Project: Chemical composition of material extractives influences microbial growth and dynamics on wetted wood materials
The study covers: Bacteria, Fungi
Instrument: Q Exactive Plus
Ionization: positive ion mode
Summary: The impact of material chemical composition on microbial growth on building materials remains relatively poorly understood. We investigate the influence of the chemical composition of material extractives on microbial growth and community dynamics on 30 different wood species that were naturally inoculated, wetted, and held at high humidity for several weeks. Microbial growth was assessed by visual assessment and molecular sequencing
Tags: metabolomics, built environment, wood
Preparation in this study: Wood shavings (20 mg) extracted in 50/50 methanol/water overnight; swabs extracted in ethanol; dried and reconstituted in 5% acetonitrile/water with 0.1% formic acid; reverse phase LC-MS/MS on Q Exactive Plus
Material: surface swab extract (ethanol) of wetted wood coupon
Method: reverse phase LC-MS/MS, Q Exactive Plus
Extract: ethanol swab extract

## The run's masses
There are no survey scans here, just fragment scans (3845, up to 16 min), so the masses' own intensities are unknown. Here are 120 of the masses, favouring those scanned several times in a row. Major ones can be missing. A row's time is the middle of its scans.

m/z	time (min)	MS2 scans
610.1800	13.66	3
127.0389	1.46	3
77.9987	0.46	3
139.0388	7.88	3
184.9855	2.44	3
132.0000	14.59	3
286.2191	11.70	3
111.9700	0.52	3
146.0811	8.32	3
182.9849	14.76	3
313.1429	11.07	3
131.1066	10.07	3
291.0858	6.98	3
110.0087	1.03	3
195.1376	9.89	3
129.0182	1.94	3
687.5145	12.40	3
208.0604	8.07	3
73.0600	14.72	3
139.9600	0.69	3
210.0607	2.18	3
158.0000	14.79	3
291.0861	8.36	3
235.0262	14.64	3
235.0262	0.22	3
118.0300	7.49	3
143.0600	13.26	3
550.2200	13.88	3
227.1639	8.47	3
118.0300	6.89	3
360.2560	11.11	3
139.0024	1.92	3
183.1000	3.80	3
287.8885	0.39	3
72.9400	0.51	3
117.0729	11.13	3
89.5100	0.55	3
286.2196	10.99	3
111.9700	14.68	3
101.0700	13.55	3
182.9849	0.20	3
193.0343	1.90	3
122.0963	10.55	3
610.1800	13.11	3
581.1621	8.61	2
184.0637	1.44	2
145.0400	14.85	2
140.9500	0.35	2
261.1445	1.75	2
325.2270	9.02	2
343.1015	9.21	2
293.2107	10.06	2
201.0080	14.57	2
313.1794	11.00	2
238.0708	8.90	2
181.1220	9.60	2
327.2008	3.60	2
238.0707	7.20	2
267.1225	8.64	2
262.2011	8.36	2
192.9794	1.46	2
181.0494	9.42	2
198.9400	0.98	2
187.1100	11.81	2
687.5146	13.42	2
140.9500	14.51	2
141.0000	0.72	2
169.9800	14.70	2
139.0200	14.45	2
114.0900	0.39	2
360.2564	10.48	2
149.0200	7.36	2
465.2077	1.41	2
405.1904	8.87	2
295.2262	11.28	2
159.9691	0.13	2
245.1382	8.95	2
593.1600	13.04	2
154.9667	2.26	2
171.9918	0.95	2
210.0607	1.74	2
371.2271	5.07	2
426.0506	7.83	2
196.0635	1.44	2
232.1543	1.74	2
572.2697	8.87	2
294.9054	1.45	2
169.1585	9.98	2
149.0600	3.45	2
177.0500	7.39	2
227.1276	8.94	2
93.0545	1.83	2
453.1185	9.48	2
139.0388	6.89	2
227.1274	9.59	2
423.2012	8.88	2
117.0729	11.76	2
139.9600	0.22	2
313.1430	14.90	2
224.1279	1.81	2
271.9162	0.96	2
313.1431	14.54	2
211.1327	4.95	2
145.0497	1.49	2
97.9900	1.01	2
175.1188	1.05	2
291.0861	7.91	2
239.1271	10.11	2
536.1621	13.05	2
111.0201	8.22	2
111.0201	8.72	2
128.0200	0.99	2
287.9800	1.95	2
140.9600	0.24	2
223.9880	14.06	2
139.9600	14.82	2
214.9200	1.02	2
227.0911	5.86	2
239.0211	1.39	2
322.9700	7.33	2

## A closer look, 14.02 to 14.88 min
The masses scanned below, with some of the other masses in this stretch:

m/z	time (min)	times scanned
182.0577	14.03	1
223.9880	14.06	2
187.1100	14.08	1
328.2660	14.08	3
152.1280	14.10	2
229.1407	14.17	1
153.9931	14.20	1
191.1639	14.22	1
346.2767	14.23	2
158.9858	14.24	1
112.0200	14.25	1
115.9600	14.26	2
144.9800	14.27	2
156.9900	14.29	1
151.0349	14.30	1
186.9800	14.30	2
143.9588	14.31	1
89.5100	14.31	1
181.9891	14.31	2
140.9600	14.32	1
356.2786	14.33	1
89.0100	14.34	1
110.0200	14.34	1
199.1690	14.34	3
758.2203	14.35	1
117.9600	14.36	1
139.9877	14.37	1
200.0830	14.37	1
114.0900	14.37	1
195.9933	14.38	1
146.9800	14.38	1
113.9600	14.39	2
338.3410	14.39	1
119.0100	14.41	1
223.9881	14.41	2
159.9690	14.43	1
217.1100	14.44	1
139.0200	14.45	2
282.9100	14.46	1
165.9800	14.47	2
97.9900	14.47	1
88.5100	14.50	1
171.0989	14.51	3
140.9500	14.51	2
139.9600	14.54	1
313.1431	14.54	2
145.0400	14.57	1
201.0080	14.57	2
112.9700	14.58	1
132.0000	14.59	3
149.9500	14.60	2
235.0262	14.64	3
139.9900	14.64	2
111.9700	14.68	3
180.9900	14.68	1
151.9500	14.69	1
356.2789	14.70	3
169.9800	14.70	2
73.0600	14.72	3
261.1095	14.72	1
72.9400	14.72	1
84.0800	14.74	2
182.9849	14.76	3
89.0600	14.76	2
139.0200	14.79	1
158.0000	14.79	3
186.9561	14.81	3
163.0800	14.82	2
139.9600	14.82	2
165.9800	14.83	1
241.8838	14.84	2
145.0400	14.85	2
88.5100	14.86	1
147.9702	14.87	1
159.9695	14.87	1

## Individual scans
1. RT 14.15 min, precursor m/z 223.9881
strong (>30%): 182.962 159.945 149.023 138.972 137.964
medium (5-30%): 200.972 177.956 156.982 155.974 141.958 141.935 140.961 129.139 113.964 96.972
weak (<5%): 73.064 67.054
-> Likely inorganic or metal-containing ion. Confidence 0.80.

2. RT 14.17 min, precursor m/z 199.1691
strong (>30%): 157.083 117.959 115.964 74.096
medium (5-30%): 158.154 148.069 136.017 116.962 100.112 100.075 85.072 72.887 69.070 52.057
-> Ion C12H23O2+, likely [M+H]+ of C12H22O2; structure open. Much of the strong signal is not assigned to this ion.

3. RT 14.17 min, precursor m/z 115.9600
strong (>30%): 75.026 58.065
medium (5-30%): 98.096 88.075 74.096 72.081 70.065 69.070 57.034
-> No formula scored well. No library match.

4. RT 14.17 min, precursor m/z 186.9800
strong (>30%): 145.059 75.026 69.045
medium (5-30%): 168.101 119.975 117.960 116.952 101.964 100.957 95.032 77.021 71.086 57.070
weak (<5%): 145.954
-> Likely inorganic or metal-containing ion. A better scan would help confirm this. Confidence 0.76.

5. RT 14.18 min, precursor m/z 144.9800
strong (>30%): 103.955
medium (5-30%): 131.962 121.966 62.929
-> Likely inorganic or metal-containing ion. Confidence 0.80.

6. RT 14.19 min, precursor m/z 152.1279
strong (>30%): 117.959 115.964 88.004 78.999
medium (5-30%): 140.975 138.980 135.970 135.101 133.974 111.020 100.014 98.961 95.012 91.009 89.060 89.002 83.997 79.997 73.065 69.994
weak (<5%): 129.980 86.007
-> Composition C6H18NO3+; not identified further. Much of the strong signal is not assigned to this ion.

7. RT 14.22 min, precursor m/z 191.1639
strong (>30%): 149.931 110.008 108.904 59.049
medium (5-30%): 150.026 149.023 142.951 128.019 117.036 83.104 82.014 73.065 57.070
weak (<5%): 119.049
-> Ion C10H23O3+, likely [M+H]+ of C10H22O3; structure open. Much of the strong signal is not assigned to this ion.

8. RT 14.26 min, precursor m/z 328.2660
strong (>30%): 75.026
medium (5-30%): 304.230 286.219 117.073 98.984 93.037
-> Precursor loses C3H6 to 286.219. Formula candidates: C19H38NOS+ 0.31. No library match.

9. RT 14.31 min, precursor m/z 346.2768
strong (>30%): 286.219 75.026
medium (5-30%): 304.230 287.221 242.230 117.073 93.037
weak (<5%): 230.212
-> Precursor loses C3H6 to 304.230. Formula candidates: C19H40NO2S+ 0.24. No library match.

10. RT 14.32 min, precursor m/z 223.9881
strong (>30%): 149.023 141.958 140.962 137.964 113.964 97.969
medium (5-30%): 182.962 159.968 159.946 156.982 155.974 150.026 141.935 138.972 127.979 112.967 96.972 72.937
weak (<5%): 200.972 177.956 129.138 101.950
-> Likely inorganic or metal-containing ion. Confidence 0.80.

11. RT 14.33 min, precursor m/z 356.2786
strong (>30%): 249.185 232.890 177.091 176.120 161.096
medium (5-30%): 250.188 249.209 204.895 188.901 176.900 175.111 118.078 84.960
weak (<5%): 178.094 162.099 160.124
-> Formula candidates: C20H38NO4+ 0.10. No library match.

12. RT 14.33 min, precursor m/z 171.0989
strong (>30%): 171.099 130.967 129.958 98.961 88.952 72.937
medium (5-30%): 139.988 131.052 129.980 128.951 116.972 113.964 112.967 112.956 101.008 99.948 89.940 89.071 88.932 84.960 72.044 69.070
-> Tentative composition C7H16NaO3+. This ion alone may not settle the call. Much of the strong signal is not assigned to this ion.

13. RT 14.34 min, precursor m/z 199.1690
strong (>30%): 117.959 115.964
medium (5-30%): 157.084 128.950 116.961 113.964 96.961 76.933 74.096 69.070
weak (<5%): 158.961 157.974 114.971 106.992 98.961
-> Tentative composition C12H23O2+. Much of the strong signal is not assigned to this ion.

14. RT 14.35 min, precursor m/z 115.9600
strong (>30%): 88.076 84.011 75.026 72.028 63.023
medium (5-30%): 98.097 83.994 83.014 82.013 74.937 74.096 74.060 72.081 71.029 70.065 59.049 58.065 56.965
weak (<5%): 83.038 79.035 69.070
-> No formula scored well. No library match.

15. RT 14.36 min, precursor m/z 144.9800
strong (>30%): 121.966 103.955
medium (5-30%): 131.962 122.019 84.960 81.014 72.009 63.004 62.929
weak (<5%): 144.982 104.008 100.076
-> Likely inorganic or metal-containing ion. Confidence 0.80.

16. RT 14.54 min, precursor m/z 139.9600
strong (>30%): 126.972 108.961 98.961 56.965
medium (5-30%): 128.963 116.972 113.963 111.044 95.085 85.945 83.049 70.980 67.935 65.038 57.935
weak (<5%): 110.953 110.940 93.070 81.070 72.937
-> Likely inorganic or metal-containing ion. Confidence 0.80.

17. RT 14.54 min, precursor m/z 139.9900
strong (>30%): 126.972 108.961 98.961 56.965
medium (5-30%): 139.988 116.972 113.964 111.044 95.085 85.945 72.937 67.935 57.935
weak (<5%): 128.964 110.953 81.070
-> Likely inorganic or metal-containing ion. Confidence 0.80.

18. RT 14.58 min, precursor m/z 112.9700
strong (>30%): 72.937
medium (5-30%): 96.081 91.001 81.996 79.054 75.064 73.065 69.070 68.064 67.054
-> Likely inorganic or metal-containing ion. A better scan would help confirm this. Confidence 0.73.

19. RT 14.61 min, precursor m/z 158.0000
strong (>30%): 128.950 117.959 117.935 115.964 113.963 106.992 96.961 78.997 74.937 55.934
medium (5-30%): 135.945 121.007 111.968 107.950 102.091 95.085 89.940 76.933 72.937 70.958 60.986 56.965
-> Likely inorganic or metal-containing ion. A better scan would help confirm this. Confidence 0.78.

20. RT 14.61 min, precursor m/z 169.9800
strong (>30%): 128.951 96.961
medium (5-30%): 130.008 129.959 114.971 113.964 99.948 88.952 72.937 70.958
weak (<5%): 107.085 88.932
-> Likely inorganic or metal-containing ion. Confidence 0.80.

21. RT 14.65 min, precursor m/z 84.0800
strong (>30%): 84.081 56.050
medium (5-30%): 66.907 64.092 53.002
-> Tentative composition C5H10N+.

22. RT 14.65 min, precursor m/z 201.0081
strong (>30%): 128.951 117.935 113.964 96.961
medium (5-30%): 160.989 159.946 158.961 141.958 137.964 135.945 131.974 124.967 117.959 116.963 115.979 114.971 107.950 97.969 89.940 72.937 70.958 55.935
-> Likely inorganic or metal-containing ion. Confidence 0.80.

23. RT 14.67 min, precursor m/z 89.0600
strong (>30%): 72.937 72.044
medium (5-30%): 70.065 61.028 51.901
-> Precursor loses C2H4 to 61.028. Fragments with one fitting formula: 61.028 C2H5O2+. No formula scored well. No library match.

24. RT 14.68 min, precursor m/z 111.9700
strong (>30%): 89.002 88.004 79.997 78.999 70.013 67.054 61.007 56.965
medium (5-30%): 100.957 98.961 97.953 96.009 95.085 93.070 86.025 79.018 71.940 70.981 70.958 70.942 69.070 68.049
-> No formula scored well. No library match.

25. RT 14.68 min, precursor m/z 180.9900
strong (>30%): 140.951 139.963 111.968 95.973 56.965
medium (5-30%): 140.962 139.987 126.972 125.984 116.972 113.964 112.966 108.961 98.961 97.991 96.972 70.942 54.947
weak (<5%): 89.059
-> Likely inorganic or metal-containing ion. Confidence 0.80.

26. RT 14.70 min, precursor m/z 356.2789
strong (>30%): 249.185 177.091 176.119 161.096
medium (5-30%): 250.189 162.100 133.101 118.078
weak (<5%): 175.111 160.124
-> Tentatively 1,4-bis(2-tert-butylperoxypropan-2-yl)benzene, CC(C)(C)OOC(C)(C)c1ccc(C(C)(C)OOC(C)(C)C)cc1 (C20H34O4, [M+NH4]+). Confidence 0.57.
Peak formulas, by exact mass: 133.101 = C10H13+; 161.096 = C11H13O+; 175.111 = C12H15O+; 177.091 = C11H13O2+
Possible structures for C20H34O4 [M+NH4]+ (probability): 1,4-bis(2-tert-butylperoxypropan-2-yl)benzene, CC(C)(C)OOC(C)(C)c1ccc(C(C)(C)OOC(C)(C)C)cc1: 0.57; something else: 0.43

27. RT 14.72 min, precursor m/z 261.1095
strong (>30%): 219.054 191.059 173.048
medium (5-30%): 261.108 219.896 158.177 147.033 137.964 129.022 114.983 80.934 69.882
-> Tentative composition C15H17O4+. A better scan would help confirm this. Much of the strong signal is not assigned to this ion.

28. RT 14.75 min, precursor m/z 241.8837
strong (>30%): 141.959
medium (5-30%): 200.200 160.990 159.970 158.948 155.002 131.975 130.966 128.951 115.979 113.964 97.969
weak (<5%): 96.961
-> Likely inorganic or metal-containing ion. Confidence 0.80.

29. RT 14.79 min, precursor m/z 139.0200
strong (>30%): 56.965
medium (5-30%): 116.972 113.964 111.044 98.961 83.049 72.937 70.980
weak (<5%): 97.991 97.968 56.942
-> Likely inorganic or metal-containing ion. Confidence 0.80.

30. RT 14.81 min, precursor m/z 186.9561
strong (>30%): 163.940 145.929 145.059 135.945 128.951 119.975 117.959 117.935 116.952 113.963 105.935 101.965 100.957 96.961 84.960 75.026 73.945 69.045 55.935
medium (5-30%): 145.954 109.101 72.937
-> Likely inorganic or metal-containing ion. Confidence 0.80.

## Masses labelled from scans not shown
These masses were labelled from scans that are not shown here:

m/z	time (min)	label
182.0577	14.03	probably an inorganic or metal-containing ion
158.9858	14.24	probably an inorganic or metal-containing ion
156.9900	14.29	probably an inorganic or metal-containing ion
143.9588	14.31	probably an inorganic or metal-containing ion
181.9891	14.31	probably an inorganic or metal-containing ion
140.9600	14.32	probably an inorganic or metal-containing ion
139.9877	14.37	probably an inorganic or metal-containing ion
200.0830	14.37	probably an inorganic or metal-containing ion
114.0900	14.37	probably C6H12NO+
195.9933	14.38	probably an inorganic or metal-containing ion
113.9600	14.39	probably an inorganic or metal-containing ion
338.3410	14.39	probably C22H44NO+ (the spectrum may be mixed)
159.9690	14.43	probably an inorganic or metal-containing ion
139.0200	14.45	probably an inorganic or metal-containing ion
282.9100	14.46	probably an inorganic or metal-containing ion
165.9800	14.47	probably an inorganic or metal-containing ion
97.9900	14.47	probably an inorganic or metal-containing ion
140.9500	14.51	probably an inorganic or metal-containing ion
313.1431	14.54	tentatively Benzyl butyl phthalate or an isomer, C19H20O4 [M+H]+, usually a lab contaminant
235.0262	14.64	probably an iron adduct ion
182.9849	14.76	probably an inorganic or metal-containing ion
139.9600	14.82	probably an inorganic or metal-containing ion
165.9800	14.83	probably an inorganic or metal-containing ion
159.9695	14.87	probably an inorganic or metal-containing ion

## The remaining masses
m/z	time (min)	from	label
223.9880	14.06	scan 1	probably an inorganic or metal-containing ion
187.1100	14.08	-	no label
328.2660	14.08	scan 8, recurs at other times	no label (perhaps background, or a peak's tail)
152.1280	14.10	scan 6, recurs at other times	probably C6H18NO3+ (the spectrum may be mixed) (perhaps background, or a peak's tail)
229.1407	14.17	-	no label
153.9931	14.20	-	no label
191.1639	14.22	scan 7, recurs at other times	probably C10H22O3 [M+H]+ (the spectrum may be mixed) (perhaps background, or a peak's tail)
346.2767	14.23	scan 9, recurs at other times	no label (perhaps background, or a peak's tail)
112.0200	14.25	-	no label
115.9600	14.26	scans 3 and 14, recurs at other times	no label (perhaps background, or a peak's tail)
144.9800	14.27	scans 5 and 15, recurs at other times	probably an inorganic or metal-containing ion (perhaps background, or a peak's tail)
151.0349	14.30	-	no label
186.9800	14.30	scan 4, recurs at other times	probably an inorganic or metal-containing ion (perhaps background, or a peak's tail)
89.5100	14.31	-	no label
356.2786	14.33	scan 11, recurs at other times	no label (perhaps background, or a peak's tail)
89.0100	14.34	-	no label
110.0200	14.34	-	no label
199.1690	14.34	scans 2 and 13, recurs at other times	probably C12H22O2 [M+H]+ (the spectrum may be mixed) (perhaps background, or a peak's tail)
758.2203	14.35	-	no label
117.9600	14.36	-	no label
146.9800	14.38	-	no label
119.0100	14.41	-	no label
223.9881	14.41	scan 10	probably an inorganic or metal-containing ion
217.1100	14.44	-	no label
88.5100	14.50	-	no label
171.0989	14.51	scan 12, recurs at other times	tentatively C7H16NaO3+ (the spectrum may be mixed) (perhaps background, or a peak's tail)
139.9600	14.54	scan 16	probably an inorganic or metal-containing ion
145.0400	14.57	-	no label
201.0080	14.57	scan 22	probably an inorganic or metal-containing ion
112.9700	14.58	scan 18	probably an inorganic or metal-containing ion
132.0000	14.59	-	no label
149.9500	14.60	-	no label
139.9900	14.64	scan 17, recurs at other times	probably an inorganic or metal-containing ion (perhaps background, or a peak's tail)
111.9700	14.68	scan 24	no label
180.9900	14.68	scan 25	probably an inorganic or metal-containing ion
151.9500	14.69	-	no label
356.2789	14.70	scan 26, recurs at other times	tentatively 1,4-bis(2-tert-butylperoxypropan-2-yl)benzene, C20H34O4 [M+NH4]+, usually a lab contaminant (perhaps background, or a peak's tail)
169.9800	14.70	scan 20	probably an inorganic or metal-containing ion
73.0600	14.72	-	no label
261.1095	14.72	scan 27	tentatively C15H17O4+ (the spectrum may be mixed)
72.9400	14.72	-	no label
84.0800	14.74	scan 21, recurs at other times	tentatively C5H10N+ (perhaps background, or a peak's tail)
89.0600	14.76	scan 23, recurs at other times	no label (perhaps background, or a peak's tail)
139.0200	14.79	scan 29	probably an inorganic or metal-containing ion
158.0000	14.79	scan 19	probably an inorganic or metal-containing ion
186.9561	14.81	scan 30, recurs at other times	probably an inorganic or metal-containing ion (perhaps background, or a peak's tail)
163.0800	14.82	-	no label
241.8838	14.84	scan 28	probably an inorganic or metal-containing ion
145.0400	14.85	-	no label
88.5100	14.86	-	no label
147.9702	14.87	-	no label